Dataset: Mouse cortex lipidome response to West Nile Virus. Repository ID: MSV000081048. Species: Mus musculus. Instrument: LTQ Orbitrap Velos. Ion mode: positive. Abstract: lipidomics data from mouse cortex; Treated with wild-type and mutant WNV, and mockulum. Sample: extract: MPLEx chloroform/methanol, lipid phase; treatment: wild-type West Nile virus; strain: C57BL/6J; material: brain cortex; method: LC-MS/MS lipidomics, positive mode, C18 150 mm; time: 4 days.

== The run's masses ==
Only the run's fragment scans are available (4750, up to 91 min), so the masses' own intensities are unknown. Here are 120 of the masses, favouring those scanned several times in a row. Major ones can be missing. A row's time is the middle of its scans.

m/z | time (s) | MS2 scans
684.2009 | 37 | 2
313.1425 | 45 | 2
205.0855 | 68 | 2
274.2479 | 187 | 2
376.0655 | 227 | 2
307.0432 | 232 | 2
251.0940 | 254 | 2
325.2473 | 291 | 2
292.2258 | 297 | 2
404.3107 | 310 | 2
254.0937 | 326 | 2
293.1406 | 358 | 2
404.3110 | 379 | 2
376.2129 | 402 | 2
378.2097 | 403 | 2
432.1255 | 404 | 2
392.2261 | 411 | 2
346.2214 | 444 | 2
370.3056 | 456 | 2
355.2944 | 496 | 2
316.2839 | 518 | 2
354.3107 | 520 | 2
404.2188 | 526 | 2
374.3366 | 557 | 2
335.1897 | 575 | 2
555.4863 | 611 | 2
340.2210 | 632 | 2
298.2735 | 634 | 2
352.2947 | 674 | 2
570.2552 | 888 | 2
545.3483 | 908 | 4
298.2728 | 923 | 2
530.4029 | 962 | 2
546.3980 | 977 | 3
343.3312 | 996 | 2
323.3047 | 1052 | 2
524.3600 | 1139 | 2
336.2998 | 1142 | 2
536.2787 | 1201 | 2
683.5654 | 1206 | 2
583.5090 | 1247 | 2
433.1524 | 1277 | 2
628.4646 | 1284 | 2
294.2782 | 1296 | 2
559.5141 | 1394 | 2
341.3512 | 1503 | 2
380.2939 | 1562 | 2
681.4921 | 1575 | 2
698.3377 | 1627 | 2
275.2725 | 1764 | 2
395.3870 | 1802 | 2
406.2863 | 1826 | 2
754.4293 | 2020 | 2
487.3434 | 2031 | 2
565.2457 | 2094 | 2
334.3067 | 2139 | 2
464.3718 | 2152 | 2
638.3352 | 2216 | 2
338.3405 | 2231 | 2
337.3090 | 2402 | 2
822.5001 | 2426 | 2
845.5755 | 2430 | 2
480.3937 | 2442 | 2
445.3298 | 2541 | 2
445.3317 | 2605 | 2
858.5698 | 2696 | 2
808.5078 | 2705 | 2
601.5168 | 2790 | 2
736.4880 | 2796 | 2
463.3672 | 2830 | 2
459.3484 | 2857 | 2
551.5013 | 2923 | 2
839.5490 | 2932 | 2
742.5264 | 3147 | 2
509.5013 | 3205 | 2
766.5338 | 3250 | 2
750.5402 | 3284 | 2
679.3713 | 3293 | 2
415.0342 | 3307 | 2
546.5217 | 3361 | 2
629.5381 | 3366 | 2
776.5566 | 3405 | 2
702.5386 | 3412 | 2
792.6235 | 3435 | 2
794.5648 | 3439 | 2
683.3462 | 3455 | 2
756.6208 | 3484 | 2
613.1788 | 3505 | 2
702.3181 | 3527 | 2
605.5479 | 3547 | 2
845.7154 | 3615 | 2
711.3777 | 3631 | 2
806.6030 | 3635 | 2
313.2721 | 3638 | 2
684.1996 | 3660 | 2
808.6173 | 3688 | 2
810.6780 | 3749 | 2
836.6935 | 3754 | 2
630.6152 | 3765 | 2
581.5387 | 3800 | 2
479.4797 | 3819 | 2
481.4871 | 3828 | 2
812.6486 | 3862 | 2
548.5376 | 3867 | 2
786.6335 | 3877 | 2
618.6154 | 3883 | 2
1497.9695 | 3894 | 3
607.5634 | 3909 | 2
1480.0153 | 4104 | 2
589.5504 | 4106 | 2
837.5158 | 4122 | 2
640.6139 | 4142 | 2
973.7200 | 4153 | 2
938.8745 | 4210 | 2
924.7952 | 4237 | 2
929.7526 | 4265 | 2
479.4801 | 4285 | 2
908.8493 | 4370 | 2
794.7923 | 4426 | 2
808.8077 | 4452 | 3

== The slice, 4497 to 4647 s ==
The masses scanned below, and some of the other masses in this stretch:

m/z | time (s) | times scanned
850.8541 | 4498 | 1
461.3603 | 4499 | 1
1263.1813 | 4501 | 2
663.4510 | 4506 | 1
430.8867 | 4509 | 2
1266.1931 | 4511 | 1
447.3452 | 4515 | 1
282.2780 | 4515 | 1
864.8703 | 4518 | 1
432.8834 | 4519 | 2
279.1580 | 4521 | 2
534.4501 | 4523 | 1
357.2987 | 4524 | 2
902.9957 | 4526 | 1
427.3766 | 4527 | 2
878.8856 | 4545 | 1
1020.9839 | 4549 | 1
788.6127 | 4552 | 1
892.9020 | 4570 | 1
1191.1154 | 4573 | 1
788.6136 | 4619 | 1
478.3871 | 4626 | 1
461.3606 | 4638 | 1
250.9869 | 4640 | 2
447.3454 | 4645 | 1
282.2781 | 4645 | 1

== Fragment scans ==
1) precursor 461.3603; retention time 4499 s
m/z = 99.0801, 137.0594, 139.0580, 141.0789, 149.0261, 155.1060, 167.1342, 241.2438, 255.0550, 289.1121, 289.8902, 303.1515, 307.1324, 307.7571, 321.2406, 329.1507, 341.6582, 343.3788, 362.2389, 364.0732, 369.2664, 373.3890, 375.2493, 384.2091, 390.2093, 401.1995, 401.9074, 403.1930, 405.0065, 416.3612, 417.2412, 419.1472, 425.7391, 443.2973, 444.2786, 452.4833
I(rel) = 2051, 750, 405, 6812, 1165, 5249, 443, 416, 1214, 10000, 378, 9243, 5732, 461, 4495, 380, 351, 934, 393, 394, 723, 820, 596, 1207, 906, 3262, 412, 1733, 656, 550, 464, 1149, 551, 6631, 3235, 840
Ion formula probably C29H49O4+. A better scan would help confirm this. Much of the strong signal is not assigned to this ion.

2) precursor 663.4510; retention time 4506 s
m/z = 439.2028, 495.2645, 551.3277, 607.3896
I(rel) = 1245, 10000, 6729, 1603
Likely Tris(2,4-di-tert-butylphenyl)phosphate, CC(C)(C)c1ccc(OP(=O)(Oc2ccc(C(C)(C)C)cc2C(C)(C)C)Oc2ccc(C(C)(C)C)cc2C(C)(C)C)c(C(C)(C)C)c1 (C42H63O4P, [M+H]+). Class: Organic phosphoric acids and derivatives.
Fragment ions: 607.3896 = C38H56O4P+ loss of C4H8; 551.3277 = C34H48O4P+ loss of C8H16; 495.2645 = C30H40O4P+ loss of C12H24; 439.2028 = C26H32O4P+
Chance of each structure for C42H63O4P [M+H]+: Tris(2,4-di-tert-butylphenyl)phosphate, CC(C)(C)c1ccc(OP(=O)(Oc2ccc(C(C)(C)C)cc2C(C)(C)C)Oc2ccc(C(C)(C)C)cc2C(C)(C)C)c(C(C)(C)C)c1 0.80; tris(3,5-ditert-butylphenyl) phosphate, CC(C)(C)c1cc(OP(=O)(Oc2cc(C(C)(C)C)cc(C(C)(C)C)c2)Oc2cc(C(C)(C)C)cc(C(C)(C)C)c2)cc(C(C)(C)C)c1 0.04; not listed 0.16

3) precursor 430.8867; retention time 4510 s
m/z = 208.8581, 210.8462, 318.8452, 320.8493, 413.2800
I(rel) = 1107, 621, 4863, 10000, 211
Reads as inorganic or metal-containing ion. A better scan would help confirm this.

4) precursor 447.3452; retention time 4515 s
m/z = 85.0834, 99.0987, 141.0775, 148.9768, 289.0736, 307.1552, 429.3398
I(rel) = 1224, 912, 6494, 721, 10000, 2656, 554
Ion formula probably C28H47O4+. A better scan would help confirm this. Much of the strong signal is not assigned to this ion.

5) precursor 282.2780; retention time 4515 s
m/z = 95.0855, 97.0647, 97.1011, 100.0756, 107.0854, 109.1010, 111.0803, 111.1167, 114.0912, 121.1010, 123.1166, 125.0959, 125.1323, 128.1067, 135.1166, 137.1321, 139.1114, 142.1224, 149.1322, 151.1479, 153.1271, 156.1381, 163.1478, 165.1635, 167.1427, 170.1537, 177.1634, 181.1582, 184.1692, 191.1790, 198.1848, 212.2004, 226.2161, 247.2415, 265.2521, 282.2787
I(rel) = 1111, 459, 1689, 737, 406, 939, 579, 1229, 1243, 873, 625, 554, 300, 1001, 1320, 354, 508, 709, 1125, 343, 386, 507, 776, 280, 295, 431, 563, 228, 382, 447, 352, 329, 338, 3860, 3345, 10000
Tentatively the lipid FA 18:1 amide (C18H35NO, [M+H]+).
Fragment ions: 282.2787 = C18H36NO+ precursor; 265.2521 = C18H33O+ loss of NH3; 247.2415 = C18H31+ loss of H2O + NH3; 226.2161 = C14H28NO+ loss of C4H8; 212.2004 = C13H26NO+ loss of C5H10; 198.1848 = C12H24NO+ loss of C6H12; 184.1692 = C11H22NO+ loss of C7H14; 181.1582 = C12H21O+ loss of C6H15N; 170.1537 = C10H20NO+ loss of C8H16; 167.1427 = C11H19O+ loss of C7H17N; 165.1635 = C12H21+ loss of C6H15NO; 156.1381 = C9H18NO+ loss of C9H18; 153.1271 = C10H17O+ loss of C8H19N; 151.1479 = C11H19+ loss of C7H17NO; 149.1322 = C11H17+; 142.1224 = C8H16NO+ loss of C10H20; 139.1114 = C9H15O+ loss of C9H21N; 137.1321 = C10H17+ loss of C8H19NO; 135.1166 = C10H15+; 128.1067 = C7H14NO+ loss of C11H22; 125.1323 = C9H17+ loss of C9H19NO; 125.0959 = C8H13O+ loss of C10H23N; 123.1166 = C9H15+ loss of C9H21NO; 121.1010 = C9H13+; 114.0912 = C6H12NO+ loss of C12H24; 111.1167 = C8H15+ loss of C10H21NO; 111.0803 = C7H11O+ loss of C11H25N; 109.1010 = C8H13+ loss of C10H23NO; 107.0854 = C8H11+; 100.0756 = C5H10NO+ loss of C13H26; 97.1011 = C7H13+ loss of C11H23NO; 97.0647 = C6H9O+ loss of C12H27N; 95.0855 = C7H11+ loss of C11H25NO

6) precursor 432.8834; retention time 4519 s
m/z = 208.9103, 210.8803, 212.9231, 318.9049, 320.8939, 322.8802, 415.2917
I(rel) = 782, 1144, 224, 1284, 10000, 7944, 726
Reads as inorganic or metal-containing ion. A better scan would help confirm this.

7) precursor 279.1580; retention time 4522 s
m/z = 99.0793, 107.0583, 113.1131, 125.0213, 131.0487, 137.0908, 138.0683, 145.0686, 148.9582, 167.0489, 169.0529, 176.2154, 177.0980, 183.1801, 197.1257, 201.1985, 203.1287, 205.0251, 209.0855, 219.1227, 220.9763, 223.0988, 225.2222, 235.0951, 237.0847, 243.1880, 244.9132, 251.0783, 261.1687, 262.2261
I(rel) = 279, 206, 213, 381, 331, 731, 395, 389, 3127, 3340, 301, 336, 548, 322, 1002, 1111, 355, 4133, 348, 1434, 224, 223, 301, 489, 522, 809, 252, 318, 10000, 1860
Ion formula C16H23O4+; adduct and structure open. A better scan would help confirm this. Much of the strong signal is not assigned to this ion.

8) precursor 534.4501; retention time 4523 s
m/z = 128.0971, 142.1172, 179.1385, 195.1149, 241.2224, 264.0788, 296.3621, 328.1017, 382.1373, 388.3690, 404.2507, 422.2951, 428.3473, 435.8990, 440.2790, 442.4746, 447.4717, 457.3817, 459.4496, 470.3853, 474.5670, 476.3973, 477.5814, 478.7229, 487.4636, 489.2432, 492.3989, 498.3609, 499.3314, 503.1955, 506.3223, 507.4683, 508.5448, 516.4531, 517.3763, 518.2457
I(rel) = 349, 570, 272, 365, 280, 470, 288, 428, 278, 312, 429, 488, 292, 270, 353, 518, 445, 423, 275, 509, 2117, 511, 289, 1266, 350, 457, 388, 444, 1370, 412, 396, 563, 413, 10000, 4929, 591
Ion formula probably C33H60NO4+. A better scan would help confirm this. Much of the strong signal is not assigned to this ion.

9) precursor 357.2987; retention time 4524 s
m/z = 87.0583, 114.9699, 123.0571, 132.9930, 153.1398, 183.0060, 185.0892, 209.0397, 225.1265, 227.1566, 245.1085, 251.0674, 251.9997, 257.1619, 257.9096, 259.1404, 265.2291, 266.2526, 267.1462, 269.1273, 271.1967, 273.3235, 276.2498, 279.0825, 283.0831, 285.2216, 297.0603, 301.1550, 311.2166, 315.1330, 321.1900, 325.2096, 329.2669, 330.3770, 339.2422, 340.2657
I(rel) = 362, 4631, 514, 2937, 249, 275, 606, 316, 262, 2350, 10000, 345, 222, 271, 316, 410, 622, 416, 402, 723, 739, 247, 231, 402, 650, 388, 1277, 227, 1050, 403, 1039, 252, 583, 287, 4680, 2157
Ion formula C21H41O4+; adduct and structure open. A better scan would help confirm this. Much of the strong signal is not assigned to this ion.

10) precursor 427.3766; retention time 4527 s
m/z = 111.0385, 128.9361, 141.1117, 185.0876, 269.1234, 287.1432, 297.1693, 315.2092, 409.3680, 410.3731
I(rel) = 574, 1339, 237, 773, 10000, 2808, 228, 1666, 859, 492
Ion formula probably C26H51O4+. Much of the strong signal is not assigned to this ion.

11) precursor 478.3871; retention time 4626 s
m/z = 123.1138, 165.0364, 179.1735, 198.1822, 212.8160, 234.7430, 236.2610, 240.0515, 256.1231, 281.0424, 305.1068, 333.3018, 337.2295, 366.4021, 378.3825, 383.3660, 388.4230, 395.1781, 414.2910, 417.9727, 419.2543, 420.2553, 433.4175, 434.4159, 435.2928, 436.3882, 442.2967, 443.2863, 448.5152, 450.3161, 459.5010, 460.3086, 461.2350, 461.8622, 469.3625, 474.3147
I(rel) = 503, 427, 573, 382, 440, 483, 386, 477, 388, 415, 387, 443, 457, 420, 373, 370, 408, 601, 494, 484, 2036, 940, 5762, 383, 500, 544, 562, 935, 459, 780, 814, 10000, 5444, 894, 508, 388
Ion formula probably C29H52NO4+. Much of the strong signal is not assigned to this ion.

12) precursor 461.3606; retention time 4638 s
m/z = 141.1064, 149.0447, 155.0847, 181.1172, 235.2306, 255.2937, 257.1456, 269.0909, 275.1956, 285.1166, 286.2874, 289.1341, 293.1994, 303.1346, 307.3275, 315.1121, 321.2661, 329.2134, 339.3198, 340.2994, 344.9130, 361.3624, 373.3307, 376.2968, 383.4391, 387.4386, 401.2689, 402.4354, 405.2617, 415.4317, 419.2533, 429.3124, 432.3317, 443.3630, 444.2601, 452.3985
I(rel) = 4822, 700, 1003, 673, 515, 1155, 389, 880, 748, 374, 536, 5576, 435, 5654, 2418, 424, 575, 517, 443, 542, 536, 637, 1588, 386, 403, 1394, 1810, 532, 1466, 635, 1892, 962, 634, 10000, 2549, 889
Ion formula C29H49O4+; adduct and structure open. A better scan would help confirm this. Much of the strong signal is not assigned to this ion.

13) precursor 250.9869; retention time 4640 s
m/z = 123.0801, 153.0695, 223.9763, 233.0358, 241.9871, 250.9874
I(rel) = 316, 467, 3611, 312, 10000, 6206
Reads as inorganic or metal-containing ion.

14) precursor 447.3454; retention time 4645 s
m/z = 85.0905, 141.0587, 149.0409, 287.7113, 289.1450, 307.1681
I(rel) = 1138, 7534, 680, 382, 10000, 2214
Ion formula probably C28H47O4+. A better scan would help confirm this. Much of the strong signal is not assigned to this ion.

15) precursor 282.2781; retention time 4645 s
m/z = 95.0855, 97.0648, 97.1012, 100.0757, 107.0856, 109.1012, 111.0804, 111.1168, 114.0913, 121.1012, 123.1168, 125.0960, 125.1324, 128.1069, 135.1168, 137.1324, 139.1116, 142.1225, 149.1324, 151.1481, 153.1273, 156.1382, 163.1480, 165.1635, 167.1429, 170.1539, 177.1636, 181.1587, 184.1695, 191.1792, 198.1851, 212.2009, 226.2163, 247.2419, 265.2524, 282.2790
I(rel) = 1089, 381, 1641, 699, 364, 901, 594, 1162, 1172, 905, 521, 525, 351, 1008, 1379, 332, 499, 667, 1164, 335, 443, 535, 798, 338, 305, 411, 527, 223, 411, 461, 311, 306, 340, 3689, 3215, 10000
Tentatively the lipid FA 18:1 amide (C18H35NO, [M+H]+).
Fragment ions: 282.2790 = C18H36NO+ precursor; 265.2524 = C18H33O+ loss of NH3; 247.2419 = C18H31+ loss of H2O + NH3; 226.2163 = C14H28NO+ loss of C4H8; 212.2009 = C13H26NO+ loss of C5H10; 198.1851 = C12H24NO+ loss of C6H12; 184.1695 = C11H22NO+ loss of C7H14; 181.1587 = C12H21O+ loss of C6H15N; 170.1539 = C10H20NO+ loss of C8H16; 167.1429 = C11H19O+ loss of C7H17N; 165.1635 = C12H21+ loss of C6H15NO; 156.1382 = C9H18NO+ loss of C9H18; 153.1273 = C10H17O+ loss of C8H19N; 151.1481 = C11H19+ loss of C7H17NO; 149.1324 = C11H17+; 142.1225 = C8H16NO+ loss of C10H20; 139.1116 = C9H15O+ loss of C9H21N; 137.1324 = C10H17+ loss of C8H19NO; 135.1168 = C10H15+; 128.1069 = C7H14NO+ loss of C11H22; 125.1324 = C9H17+ loss of C9H19NO; 125.0960 = C8H13O+ loss of C10H23N; 123.1168 = C9H15+ loss of C9H21NO; 121.1012 = C9H13+; 114.0913 = C6H12NO+ loss of C12H24; 111.1168 = C8H15+ loss of C10H21NO; 111.0804 = C7H11O+ loss of C11H25N; 109.1012 = C8H13+ loss of C10H23NO; 107.0856 = C8H11+; 100.0757 = C5H10NO+ loss of C13H26; 97.1012 = C7H13+ loss of C11H23NO; 97.0648 = C6H9O+ loss of C12H27N; 95.0855 = C7H11+ loss of C11H25NO

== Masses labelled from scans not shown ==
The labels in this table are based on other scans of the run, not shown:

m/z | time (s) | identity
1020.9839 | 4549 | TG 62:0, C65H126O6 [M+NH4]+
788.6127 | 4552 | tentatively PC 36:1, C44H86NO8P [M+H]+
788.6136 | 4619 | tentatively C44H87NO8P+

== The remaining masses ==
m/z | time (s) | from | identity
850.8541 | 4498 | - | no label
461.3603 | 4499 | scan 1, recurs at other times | tentatively C29H49O4+ (the spectrum may be mixed) (perhaps background, or a peak's tail)
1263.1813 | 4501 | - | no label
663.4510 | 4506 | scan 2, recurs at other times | likely Tris(2,4-di-tert-butylphenyl)phosphate, C42H63O4P [M+H]+, usually a lab contaminant (perhaps background, or a peak's tail)
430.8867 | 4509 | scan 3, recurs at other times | probably an inorganic or metal-containing ion (perhaps background, or a peak's tail)
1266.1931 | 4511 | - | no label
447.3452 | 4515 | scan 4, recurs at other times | tentatively C28H47O4+ (the spectrum may be mixed) (perhaps background, or a peak's tail)
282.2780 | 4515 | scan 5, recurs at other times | tentatively FA 18:1 amide, C18H35NO [M+H]+, usually a lab contaminant (perhaps background, or a peak's tail)
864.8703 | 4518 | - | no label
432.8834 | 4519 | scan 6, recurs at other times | probably an inorganic or metal-containing ion (perhaps background, or a peak's tail)
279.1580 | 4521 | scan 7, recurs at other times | probably C16H23O4+ (the spectrum may be mixed) (perhaps background, or a peak's tail)
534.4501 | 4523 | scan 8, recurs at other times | tentatively C33H60NO4+ (the spectrum may be mixed) (perhaps background, or a peak's tail)
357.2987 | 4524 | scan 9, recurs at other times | probably C21H41O4+ (the spectrum may be mixed) (perhaps background, or a peak's tail)
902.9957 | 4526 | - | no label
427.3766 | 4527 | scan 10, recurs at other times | tentatively C26H51O4+ (the spectrum may be mixed) (perhaps background, or a peak's tail)
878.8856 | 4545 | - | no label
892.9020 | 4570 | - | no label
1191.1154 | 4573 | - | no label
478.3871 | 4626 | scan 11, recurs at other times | tentatively C29H52NO4+ (the spectrum may be mixed) (perhaps background, or a peak's tail)
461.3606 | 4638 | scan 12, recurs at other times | probably C29H49O4+ (the spectrum may be mixed) (perhaps background, or a peak's tail)
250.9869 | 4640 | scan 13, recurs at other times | probably an inorganic or metal-containing ion (perhaps background, or a peak's tail)
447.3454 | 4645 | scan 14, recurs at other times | tentatively C28H47O4+ (the spectrum may be mixed) (perhaps background, or a peak's tail)
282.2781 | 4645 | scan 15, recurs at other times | tentatively FA 18:1 amide, C18H35NO [M+H]+, usually a lab contaminant (perhaps background, or a peak's tail)